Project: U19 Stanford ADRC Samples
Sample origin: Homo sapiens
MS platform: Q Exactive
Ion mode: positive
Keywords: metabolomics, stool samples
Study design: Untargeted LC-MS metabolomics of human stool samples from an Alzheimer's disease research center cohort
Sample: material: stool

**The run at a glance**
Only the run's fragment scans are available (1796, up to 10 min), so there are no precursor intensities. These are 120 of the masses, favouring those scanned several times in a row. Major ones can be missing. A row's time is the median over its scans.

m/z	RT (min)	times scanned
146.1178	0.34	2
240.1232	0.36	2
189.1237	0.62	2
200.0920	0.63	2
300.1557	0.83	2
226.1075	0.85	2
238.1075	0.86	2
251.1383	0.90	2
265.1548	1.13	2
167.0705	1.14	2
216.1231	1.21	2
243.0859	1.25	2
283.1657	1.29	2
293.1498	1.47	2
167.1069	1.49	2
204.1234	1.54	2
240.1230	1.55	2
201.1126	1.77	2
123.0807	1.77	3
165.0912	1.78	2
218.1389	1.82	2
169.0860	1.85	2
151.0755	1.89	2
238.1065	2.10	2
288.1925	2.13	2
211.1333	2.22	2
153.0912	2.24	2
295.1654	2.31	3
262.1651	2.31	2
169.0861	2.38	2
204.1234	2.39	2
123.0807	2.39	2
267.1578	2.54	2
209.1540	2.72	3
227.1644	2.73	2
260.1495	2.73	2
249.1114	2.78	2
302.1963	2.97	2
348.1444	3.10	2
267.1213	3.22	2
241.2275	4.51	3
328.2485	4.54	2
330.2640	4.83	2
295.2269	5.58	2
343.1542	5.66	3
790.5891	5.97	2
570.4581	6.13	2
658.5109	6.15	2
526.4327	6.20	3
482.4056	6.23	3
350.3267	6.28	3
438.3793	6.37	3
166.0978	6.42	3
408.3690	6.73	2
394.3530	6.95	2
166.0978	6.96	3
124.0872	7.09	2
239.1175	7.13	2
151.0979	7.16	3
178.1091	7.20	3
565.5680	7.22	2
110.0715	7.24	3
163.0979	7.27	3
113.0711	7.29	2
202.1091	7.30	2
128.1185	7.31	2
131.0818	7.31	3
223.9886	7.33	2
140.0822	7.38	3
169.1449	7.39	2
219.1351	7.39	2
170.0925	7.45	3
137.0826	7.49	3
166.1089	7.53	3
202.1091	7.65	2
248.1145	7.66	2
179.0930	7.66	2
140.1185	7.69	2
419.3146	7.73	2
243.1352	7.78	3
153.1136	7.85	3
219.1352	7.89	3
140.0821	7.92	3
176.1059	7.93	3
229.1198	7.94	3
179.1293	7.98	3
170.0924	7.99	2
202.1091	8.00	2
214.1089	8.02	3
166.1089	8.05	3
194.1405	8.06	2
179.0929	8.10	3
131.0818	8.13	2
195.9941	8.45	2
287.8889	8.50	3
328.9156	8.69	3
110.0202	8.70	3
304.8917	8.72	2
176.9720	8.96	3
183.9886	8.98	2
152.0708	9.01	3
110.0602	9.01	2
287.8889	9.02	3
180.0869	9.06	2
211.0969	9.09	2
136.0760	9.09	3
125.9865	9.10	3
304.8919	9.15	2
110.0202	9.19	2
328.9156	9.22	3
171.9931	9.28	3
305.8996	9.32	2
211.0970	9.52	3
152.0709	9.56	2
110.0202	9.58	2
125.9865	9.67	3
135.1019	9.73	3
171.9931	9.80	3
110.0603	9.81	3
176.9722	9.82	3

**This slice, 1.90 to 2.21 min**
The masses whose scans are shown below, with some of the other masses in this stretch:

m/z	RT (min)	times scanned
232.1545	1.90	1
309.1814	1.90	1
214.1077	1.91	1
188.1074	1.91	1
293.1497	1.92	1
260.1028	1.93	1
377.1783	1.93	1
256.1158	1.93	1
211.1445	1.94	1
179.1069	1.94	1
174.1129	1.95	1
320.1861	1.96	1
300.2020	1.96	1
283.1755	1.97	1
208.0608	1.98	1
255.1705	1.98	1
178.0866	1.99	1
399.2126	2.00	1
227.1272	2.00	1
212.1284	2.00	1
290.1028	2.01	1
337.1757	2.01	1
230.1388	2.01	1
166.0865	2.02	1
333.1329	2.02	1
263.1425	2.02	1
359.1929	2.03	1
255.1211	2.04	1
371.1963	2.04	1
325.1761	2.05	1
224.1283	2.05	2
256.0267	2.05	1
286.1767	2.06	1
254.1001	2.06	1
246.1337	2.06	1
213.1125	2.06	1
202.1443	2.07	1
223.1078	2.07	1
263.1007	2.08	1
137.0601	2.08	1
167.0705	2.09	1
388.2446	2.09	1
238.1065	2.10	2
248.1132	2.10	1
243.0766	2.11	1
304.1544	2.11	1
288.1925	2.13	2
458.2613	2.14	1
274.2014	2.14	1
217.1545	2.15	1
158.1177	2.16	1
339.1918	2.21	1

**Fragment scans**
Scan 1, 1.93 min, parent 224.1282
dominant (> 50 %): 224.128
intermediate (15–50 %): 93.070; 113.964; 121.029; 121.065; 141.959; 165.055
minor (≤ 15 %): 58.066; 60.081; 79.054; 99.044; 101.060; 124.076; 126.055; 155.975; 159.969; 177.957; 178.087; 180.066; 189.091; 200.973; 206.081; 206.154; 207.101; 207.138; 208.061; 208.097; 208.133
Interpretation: The ion is C12H18NO3+.
Peak formulas, by exact mass:
- 224.128 precursor
- 208.097 C11H14NO3+ (loss of CH4)
- 207.101 C12H15O3+ (loss of NH3)
- 189.091 C12H13O2+ (loss of H2O + NH3)
- 180.066 C9H10NO3+ (loss of C3H8)
- 178.087 C10H12NO2+ (loss of C2H6O)
- 165.055 C9H9O3+ (loss of C3H9N)
- 126.055 C6H8NO2+ (loss of C6H10O)
- 124.076 C7H10NO+ (loss of C5H8O2)
- 121.065 C8H9O+ (loss of C4H9NO2)
- 121.029 C7H5O2+ (loss of C5H13NO)
- 101.060 C5H9O2+ (loss of C7H9NO)
- 99.044 C5H7O2+ (loss of C7H11NO)
- 93.070 C7H9+ (loss of C5H9NO3)
- 79.054 C6H7+ (loss of C6H11NO3)
- 60.081 C3H10N+ (loss of C9H8O3)
- 58.066 C3H8N+ (loss of C9H10O3)

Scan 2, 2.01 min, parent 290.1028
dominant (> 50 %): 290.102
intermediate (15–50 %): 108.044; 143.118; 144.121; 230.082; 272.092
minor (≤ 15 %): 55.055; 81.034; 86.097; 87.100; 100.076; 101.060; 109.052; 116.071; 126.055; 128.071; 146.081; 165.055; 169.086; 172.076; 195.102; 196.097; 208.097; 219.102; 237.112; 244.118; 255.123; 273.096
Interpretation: The ion is C15H16NO5+.
Peak formulas, by exact mass:
- 290.102 precursor
- 272.092 C15H14NO4+ (loss of H2O)
- 230.082 C13H12NO3+ (loss of C2H4O2)
- 219.102 C13H15O3+ (loss of C2HNO2)
- 208.097 C11H14NO3+ (loss of C4H2O2)
- 172.076 C11H10NO+ (loss of C4H6O4)
- 169.086 C9H13O3+ (loss of C6H3NO2)
- 165.055 C9H9O3+ (loss of C6H7NO2)
- 128.071 C6H10NO2+ (loss of C9H6O3)
- 126.055 C6H8NO2+ (loss of C9H8O3)
- 116.071 C5H10NO2+ (loss of C10H6O3)
- 109.052 C6H7NO+•
- 108.044 C6H6NO+ (loss of C9H10O4)
- 101.060 C5H9O2+ (loss of C10H7NO3)
- 100.076 C5H10NO+ (loss of C10H6O4)
- 81.034 C5H5O+
- 55.055 C4H7+

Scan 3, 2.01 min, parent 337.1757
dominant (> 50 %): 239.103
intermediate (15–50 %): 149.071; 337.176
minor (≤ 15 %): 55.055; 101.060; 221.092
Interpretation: Best formula C17H24N2O5 as [M+H]+; not identified further.
Peak formulas, by exact mass:
- 337.176 precursor
- 239.103 C11H15N2O4+ (loss of C6H10O)
- 221.092 C11H13N2O3+ (loss of C6H12O2)
- 149.071 C8H9N2O+ (loss of C9H16O4)
- 101.060 C5H9O2+
- 55.055 C4H7+

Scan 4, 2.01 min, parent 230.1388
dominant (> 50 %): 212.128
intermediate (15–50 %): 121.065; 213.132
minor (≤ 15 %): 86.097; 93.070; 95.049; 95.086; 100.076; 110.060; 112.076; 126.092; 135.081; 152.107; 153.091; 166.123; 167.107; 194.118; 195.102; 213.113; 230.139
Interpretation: The ion is C11H20NO4+. This scan alone may not settle the call.
Peak formulas, by exact mass:
- 230.139 precursor
- 213.113 C11H17O4+ (loss of NH3)
- 212.128 C11H18NO3+ (loss of H2O)
- 195.102 C11H15O3+ (loss of H2O + NH3)
- 194.118 C11H16NO2+ (loss of 2 H2O)
- 167.107 C10H15O2+ (loss of CH5NO2)
- 166.123 C10H16NO+ (loss of CH2O2 + H2O)
- 153.091 C9H13O2+ (loss of C2H7NO2)
- 152.107 C9H14NO+ (loss of C2H6O3)
- 135.081 C9H11O+
- 126.092 C7H12NO+ (loss of C4H8O3)
- 121.065 C8H9O+
- 112.076 C6H10NO+ (loss of C5H10O3)
- 110.060 C6H8NO+ (loss of C5H12O3)
- 100.076 C5H10NO+ (loss of C6H10O3)
- 95.086 C7H11+ (loss of C4H9NO4)
- 95.049 C6H7O+ (loss of C5H13NO3)
- 93.070 C7H9+ (loss of C4H11NO4)
- 86.097 C5H12N+ (loss of C6H8O4)

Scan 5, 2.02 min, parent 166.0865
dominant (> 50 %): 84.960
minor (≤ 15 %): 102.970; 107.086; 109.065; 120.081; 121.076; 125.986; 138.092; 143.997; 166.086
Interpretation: The ion is C9H12NO2+. Much of the strong signal is not assigned to this ion.

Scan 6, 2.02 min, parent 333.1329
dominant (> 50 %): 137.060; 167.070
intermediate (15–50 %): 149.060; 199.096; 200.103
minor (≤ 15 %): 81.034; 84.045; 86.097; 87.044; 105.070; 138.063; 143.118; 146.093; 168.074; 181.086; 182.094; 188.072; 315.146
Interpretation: The ion is C18H21O6+.
Peak formulas, by exact mass:
- 181.086 C10H13O3+ (loss of C8H8O3)
- 167.070 C9H11O3+ (loss of C9H10O3)
- 149.060 C9H9O2+ (loss of C9H12O4)
- 137.060 C8H9O2+ (loss of C10H12O4)
- 105.070 C8H9+
- 87.044 C4H7O2+
- 81.034 C5H5O+

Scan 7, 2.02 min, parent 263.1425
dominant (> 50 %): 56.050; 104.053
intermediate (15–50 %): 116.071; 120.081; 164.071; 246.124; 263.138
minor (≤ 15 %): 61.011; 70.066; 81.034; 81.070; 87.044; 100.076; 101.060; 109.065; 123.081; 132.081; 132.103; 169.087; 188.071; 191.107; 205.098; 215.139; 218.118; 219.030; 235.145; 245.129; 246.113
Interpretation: Likely formula C11H22N2O3S ([M+H]+, ion C11H23N2O3S+). Class: Carboxylic acids and derivatives.
Ranked candidates for C11H22N2O3S [M+H]+:
- 0.20 Met-Leu, CSCCC(N)C(=O)NC(CC(C)C)C(=O)O
- 0.17 methionylisoleucine, CCC(C)C(NC(=O)C(N)CCSC)C(=O)O
- 0.63 other
Peak formulas, by exact mass:
- 215.139 C10H19N2O3+ (loss of CH4S)
- 169.087 C9H13O3+
- 132.103 C6H14NO2+ (loss of C5H9NOS)
- 132.081 C9H10N+
- 123.081 C8H11O+
- 120.081 C8H10N+
- 116.071 C5H10NO2+ (loss of C6H13NOS)
- 109.065 C7H9O+
- 104.053 C4H10NS+ (loss of C7H13NO3)
- 101.060 C5H9O2+ (loss of C6H14N2OS)
- 100.076 C5H10NO+ (loss of C6H13NO2S)
- 87.044 C4H7O2+ (loss of C7H16N2OS)
- 81.070 C6H9+ (loss of C5H14N2O3S)
- 81.034 C5H5O+
- 70.066 C4H8N+ (loss of C7H15NO3S)
- 61.011 C2H5S+
- 56.050 C3H6N+

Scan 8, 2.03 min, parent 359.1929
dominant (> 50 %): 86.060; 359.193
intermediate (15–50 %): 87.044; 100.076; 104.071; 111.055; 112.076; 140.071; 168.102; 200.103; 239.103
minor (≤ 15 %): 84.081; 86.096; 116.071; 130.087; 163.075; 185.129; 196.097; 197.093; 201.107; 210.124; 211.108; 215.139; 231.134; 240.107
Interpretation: Ranked ion formulas (unconfirmed): C15H27N4O6+ 0.62. The first would be C15H26N4O6 as [M+H]+. If C15H27N4O6+: fragments: 239.103 C11H15N2O4+, 231.134 C10H19N2O4+, 215.139 C10H19N2O3+, 211.108 C10H15N2O3+, 210.124 C10H16N3O2+, 200.103 C8H14N3O3+, 197.093 C9H13N2O3+, 196.097 C10H14NO3+, 185.129 C9H17N2O2+, 168.102 C9H14NO2+, 163.075 C10H11O2+, 140.071 C7H10NO2+, 130.087 C6H12NO2+, 116.071 C5H10NO2+, 112.076 C6H10NO+, 111.055 C5H7N2O+, 104.071 C4H10NO2+, 100.076 C5H10NO+, 87.044 C4H7O2+, 86.096 C5H12N+, 86.060 C4H8NO+, 84.081 C5H10N+.

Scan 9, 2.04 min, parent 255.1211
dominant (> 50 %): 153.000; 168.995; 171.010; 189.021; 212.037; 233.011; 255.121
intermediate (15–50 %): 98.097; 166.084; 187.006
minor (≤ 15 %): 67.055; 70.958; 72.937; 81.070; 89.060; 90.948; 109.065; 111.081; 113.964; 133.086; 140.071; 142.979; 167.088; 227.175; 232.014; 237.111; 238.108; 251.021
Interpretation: Small ions: 133.086 C6H13O3+, 111.081 C7H11O+, 109.065 C7H9O+, 98.097 C6H12N+, 89.060 C4H9O2+, 81.070 C6H9+, 67.055 C5H7+.

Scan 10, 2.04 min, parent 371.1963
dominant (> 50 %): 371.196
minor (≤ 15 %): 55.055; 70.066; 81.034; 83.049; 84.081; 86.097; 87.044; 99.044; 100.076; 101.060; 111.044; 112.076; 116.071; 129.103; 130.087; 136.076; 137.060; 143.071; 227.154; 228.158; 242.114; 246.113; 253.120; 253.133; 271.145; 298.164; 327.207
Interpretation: Losses from the precursor: CO2 to 327.207. Ranked ion formulas (unconfirmed): C21H27N2O4+ 0.65. The first would be C21H26N2O4 as [M+H]+. If C21H27N2O4+: assigned ions: 327.207 C20H27N2O2+, 271.145 C16H19N2O2+, 253.133 C16H17N2O+, 246.113 C14H16NO3+, 227.154 C15H19N2+, 143.071 C7H11O3+, 137.060 C8H9O2+, 136.076 C8H10NO+, 130.087 C6H12NO2+, 129.103 C6H13N2O+, 116.071 C5H10NO2+, 112.076 C6H10NO+, 111.044 C6H7O2+, 101.060 C5H9O2+, 100.076 C5H10NO+, 99.044 C5H7O2+, 87.044 C4H7O2+, 86.097 C5H12N+, 84.081 C5H10N+, 83.049 C5H7O+, 81.034 C5H5O+, 70.066 C4H8N+, 55.055 C4H7+.

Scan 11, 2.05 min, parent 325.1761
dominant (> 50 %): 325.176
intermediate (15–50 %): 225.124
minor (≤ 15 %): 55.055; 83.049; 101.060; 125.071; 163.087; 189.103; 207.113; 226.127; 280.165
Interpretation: Best ion formula, uncertain: C16H25N2O5+.
Peak formulas, by exact mass:
- 325.176 precursor
- 225.124 C11H17N2O3+ (loss of C5H8O2)
- 207.113 C11H15N2O2+ (loss of C5H10O3)
- 189.103 C11H13N2O+ (loss of C5H12O4)
- 163.087 C9H11N2O+ (loss of C7H14O4)
- 125.071 C6H9N2O+
- 101.060 C5H9O2+
- 83.049 C5H7O+
- 55.055 C4H7+

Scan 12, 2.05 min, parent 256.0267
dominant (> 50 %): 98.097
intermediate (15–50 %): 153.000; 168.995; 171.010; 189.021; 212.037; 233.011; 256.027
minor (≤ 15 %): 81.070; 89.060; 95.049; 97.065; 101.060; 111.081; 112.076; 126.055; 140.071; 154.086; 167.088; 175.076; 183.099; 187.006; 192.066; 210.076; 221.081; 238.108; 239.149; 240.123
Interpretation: Losses from the precursor: CO2 to 212.037. Small ions: 126.055 C6H8NO2+, 97.065 C6H9O+, 95.049 C6H7O+, 81.070 C6H9+.

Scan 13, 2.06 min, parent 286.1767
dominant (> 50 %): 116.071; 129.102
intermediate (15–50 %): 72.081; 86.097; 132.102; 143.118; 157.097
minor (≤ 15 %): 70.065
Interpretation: Likely formula C13H23N3O4 ([M+H]+, ion C13H24N3O4+). Class: Carboxylic acids and derivatives.
Ranked candidates for C13H23N3O4 [M+H]+:
- 0.50 Gly-Ile-Pro, CCC(C)C(NC(=O)CN)C(=O)N1CCCC1C(=O)O
- 0.07 Gly-Leu-Pro, CC(C)CC(NC(=O)CN)C(=O)N1CCCC1C(=O)O
- 0.43 other
Peak formulas, by exact mass:
- 157.097 C7H13N2O2+ (loss of C6H11NO2)
- 143.118 C7H15N2O+ (loss of C6H9NO3)
- 132.102 C6H14NO2+ (loss of C7H10N2O2)
- 129.102 C6H13N2O+ (loss of C7H11NO3)
- 116.071 C5H10NO2+ (loss of C8H14N2O2)
- 86.097 C5H12N+
- 72.081 C4H10N+
- 70.065 C4H8N+

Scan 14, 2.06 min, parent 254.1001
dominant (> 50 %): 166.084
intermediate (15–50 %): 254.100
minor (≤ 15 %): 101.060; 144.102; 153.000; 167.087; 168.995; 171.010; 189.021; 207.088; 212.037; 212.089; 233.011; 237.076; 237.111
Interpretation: Likely formula C10H17NO5 ([M+Na]+, ion C10H17NNaO5+). Class: Carboxylic acids and derivatives. Another ion of the same compound would help confirm this.
Peak formulas, by exact mass:
- 254.100 precursor
- 212.089 C8H15NNaO4+ (loss of C2H2O)
- 166.084 C7H13NNaO2+ (loss of C3H4O3)
- 144.102 C7H14NO2+ (loss of C3H3NaO3)
- 101.060 C5H9O2+ (loss of C5H8NNaO3)

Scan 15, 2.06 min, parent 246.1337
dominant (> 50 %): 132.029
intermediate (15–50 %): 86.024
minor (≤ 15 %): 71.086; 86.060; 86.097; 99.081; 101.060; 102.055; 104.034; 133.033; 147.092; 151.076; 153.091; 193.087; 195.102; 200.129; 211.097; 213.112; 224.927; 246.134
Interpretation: Likely formula C11H19NO5 ([M+H]+, ion C11H20NO5+). Class: Carboxylic acids and derivatives.
Ranked candidates for C11H19NO5 [M+H]+:
- 0.21 CCCCCC(=O)CC(NCC(=O)O)C(=O)O (in silico)
- 0.79 other
Peak formulas, by exact mass:
- 246.134 precursor
- 211.097 C11H15O4+ (loss of H2O + NH3)
- 200.129 C10H18NO3+ (loss of CH2O2)
- 193.087 C11H13O3+ (loss of 2 H2O + NH3)
- 153.091 C9H13O2+ (loss of C2H7NO3)
- 151.076 C9H11O2+
- 132.029 C4H6NO4+ (loss of C7H14O)
- 104.034 C3H6NO3+ (loss of C8H14O2)
- 102.055 C4H8NO2+ (loss of C7H12O3)
- 101.060 C5H9O2+ (loss of C6H11NO3)
- 99.081 C6H11O+ (loss of C5H9NO4)
- 86.097 C5H12N+ (loss of C6H8O5)
- 86.060 C4H8NO+ (loss of C7H12O4)
- 86.024 C3H4NO2+ (loss of C8H16O3)
- 71.086 C5H11+ (loss of C6H9NO5)

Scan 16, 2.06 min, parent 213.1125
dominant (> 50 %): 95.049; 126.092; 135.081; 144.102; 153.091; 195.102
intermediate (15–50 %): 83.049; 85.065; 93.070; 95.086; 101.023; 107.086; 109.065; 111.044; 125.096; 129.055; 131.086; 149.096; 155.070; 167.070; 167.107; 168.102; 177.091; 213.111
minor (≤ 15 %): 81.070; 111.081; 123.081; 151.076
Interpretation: Losses from the precursor: H2O to 195.102, CH2O2 to 167.107, C2H4O2 to 153.091, CH2O2 + H2O to 149.096. Small ions: 168.102 C9H14NO2+, 155.070 C8H11O3+, 149.096 C10H13O+, 144.102 C7H14NO2+, 135.081 C9H11O+, 129.055 C6H9O3+, 125.096 C8H13O+, 123.081 C8H11O+, 111.081 C7H11O+, 111.044 C6H7O2+, 109.065 C7H9O+, 107.086 C8H11+, 101.023 C4H5O3+, 95.086 C7H11+, 95.049 C6H7O+, 93.070 C7H9+, 85.065 C5H9O+, 83.049 C5H7O+, 81.070 C6H9+.

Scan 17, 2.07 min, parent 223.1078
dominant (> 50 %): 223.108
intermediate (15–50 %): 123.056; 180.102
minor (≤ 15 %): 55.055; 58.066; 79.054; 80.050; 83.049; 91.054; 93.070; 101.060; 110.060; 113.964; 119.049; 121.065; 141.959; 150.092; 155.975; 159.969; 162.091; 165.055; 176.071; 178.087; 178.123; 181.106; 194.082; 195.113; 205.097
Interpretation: Likely formula C11H15N2O3 ([M]+, ion C11H15N2O3+).
Ranked candidates for C11H15N2O3 [M]+:
- 0.47 5-(3-carbamoylpyridin-1-ium-1-yl)pentanoic acid, NC(=O)c1ccc[n+](CCCCC(=O)O)c1
- 0.09 5-(4-carbamoylpyridin-1-ium-1-yl)pentanoic acid, NC(=O)c1cc[n+](CCCCC(=O)O)cc1
- 0.44 other
Peak formulas, by exact mass:
- 223.108 precursor
- 205.097 C11H13N2O2+ (loss of H2O)
- 195.113 C10H15N2O2+ (loss of CO)
- 194.082 C10H12NO3+ (loss of CH3N)
- 180.102 C10H14NO2+ (loss of HNCO)
- 178.087 C10H12NO2+ (loss of CH3NO)
- 176.071 C10H10NO2+ (loss of CH5NO)
- 165.055 C9H9O3+ (loss of C2H6N2)
- 162.091 C10H12NO+ (loss of CH3NO2)
- 150.092 C9H12NO+ (loss of C2H3NO2)
- 123.056 C6H7N2O+ (loss of C5H8O2)
- 121.065 C8H9O+ (loss of C3H6N2O2)
- 119.049 C8H7O+ (loss of C3H8N2O2)
- 110.060 C6H8NO+ (loss of C5H7NO2)
- 101.060 C5H9O2+ (loss of C6H6N2O)
- 93.070 C7H9+ (loss of C4H6N2O3)
- 91.054 C7H7+ (loss of C4H8N2O3)
- 83.049 C5H7O+ (loss of C6H8N2O2)
- 80.050 C5H6N+ (loss of C6H9NO3)
- 79.054 C6H7+ (loss of C5H8N2O3)
- 58.066 C3H8N+ (loss of C8H7NO3)
- 55.055 C4H7+ (loss of C7H8N2O3)

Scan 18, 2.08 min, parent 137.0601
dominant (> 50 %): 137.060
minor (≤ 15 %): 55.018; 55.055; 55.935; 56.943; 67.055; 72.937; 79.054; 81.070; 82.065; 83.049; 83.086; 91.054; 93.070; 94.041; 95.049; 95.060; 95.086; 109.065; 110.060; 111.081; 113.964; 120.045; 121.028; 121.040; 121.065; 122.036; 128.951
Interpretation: Losses from the precursor: CO to 109.065, C2H2O to 95.049, CO2 to 93.070, CH2O2 to 91.054. Small ions: 121.065 C8H9O+, 109.065 C7H9O+, 95.060 C5H7N2+, 95.049 C6H7O+, 93.070 C7H9+, 91.054 C7H7+, 83.049 C5H7O+, 81.070 C6H9+, 79.054 C6H7+, 67.055 C5H7+, 55.055 C4H7+, 55.018 C3H3O+. Commonly read as 91.054 (benzyl or tropylium), though other structures fit.

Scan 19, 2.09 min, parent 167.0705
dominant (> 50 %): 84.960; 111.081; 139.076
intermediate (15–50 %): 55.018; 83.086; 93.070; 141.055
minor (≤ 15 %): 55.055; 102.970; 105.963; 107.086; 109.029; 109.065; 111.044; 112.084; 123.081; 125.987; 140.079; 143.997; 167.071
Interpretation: The ion is C9H11O3+.
Peak formulas, by exact mass:
- 167.071 precursor
- 141.055 C7H9O3+ (loss of C2H2)
- 139.076 C8H11O2+ (loss of CO)
- 123.081 C8H11O+ (loss of CO2)
- 111.081 C7H11O+ (loss of C2O2)
- 111.044 C6H7O2+ (loss of C3H4O)
- 109.065 C7H9O+ (loss of C2H2O2)
- 109.029 C6H5O2+ (loss of C3H6O)
- 93.070 C7H9+ (loss of C2H2O3)
- 83.086 C6H11+ (loss of C3O3)
- 55.055 C4H7+ (loss of C5H4O3)
- 55.018 C3H3O+ (loss of C6H8O2)

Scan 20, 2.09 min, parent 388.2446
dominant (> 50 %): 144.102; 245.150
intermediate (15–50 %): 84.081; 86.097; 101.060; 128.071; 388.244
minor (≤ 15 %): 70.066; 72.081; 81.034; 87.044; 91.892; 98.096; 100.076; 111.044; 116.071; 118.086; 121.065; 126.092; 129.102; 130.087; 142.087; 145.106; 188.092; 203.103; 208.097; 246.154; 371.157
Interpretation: Ranked ion formulas (unconfirmed): C18H34N3O6+ 0.61. The first would be C18H33N3O6 as [M+H]+. If C18H34N3O6+: fragments: 245.150 C11H21N2O4+, 208.097 C11H14NO3+, 203.103 C8H15N2O4+, 188.092 C8H14NO4+, 144.102 C7H14NO2+, 142.087 C7H12NO2+, 130.087 C6H12NO2+, 129.102 C6H13N2O+, 128.071 C6H10NO2+, 126.092 C7H12NO+, 121.065 C8H9O+, 118.086 C5H12NO2+, 116.071 C5H10NO2+, 111.044 C6H7O2+, 101.060 C5H9O2+, 100.076 C5H10NO+, 98.096 C6H12N+, 87.044 C4H7O2+, 86.097 C5H12N+, 84.081 C5H10N+, 81.034 C5H5O+, 72.081 C4H10N+, 70.066 C4H8N+.

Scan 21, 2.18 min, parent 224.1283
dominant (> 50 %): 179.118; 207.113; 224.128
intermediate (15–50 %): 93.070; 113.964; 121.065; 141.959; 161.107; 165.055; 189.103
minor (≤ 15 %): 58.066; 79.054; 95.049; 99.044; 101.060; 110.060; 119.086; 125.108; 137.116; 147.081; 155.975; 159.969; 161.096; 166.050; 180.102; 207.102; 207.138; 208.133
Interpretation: Best ion formula, uncertain: C12H18NO3+. Much of the strong signal is not assigned to this ion.

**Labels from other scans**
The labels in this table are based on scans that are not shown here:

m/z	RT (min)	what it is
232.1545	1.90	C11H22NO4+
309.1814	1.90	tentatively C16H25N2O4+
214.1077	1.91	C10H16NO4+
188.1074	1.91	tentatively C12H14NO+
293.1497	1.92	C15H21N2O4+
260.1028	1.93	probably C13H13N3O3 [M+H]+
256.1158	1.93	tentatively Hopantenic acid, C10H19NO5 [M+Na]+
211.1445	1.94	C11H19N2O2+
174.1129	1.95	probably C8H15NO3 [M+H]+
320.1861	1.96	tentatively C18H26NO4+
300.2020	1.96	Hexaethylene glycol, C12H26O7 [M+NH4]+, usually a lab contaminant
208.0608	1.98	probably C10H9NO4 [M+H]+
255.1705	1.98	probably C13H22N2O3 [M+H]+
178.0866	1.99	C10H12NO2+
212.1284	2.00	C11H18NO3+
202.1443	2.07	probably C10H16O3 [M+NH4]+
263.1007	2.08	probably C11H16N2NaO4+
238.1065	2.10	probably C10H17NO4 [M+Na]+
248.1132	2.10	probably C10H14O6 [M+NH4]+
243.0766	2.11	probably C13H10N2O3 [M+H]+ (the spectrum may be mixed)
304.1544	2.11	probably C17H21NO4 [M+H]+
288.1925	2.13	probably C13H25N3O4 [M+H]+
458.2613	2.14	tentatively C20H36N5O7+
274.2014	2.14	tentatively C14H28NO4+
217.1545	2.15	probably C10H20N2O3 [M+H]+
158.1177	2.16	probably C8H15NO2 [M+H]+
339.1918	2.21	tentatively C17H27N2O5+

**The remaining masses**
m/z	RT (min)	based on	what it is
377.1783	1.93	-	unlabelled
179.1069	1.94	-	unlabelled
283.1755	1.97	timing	probably [M+H]+ of the molecule that gives 300.2020 (Hexaethylene glycol), usually a lab contaminant
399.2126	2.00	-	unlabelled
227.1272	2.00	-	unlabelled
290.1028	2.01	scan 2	C15H16NO5+
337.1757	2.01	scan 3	probably C17H24N2O5 [M+H]+
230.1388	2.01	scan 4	probably C11H20NO4+
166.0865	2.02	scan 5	probably C9H12NO2+ (the spectrum may be mixed)
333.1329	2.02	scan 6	C18H21O6+
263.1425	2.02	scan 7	probably C11H22N2O3S [M+H]+
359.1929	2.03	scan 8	unlabelled
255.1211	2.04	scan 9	unlabelled
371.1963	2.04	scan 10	unlabelled
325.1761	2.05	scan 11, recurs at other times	tentatively C16H25N2O5+ (perhaps background, or a peak's tail)
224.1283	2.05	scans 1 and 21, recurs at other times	C12H18NO3+ (perhaps background, or a peak's tail)
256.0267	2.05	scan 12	unlabelled
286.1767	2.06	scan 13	probably C13H23N3O4 [M+H]+
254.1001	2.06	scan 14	probably C10H17NO5 [M+Na]+
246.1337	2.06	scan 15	probably C11H19NO5 [M+H]+
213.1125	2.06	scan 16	unlabelled
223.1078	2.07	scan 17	probably C11H15N2O3 [M]+
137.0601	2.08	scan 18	unlabelled
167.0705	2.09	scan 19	C9H11O3+
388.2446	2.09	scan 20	unlabelled

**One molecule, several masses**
- At 1.96 min, 2 masses probably come from one molecule, Hexaethylene glycol (C12H26O7), usually a lab contaminant: 300.2020 [M+NH4]+ and 283.1755 [M+H]+.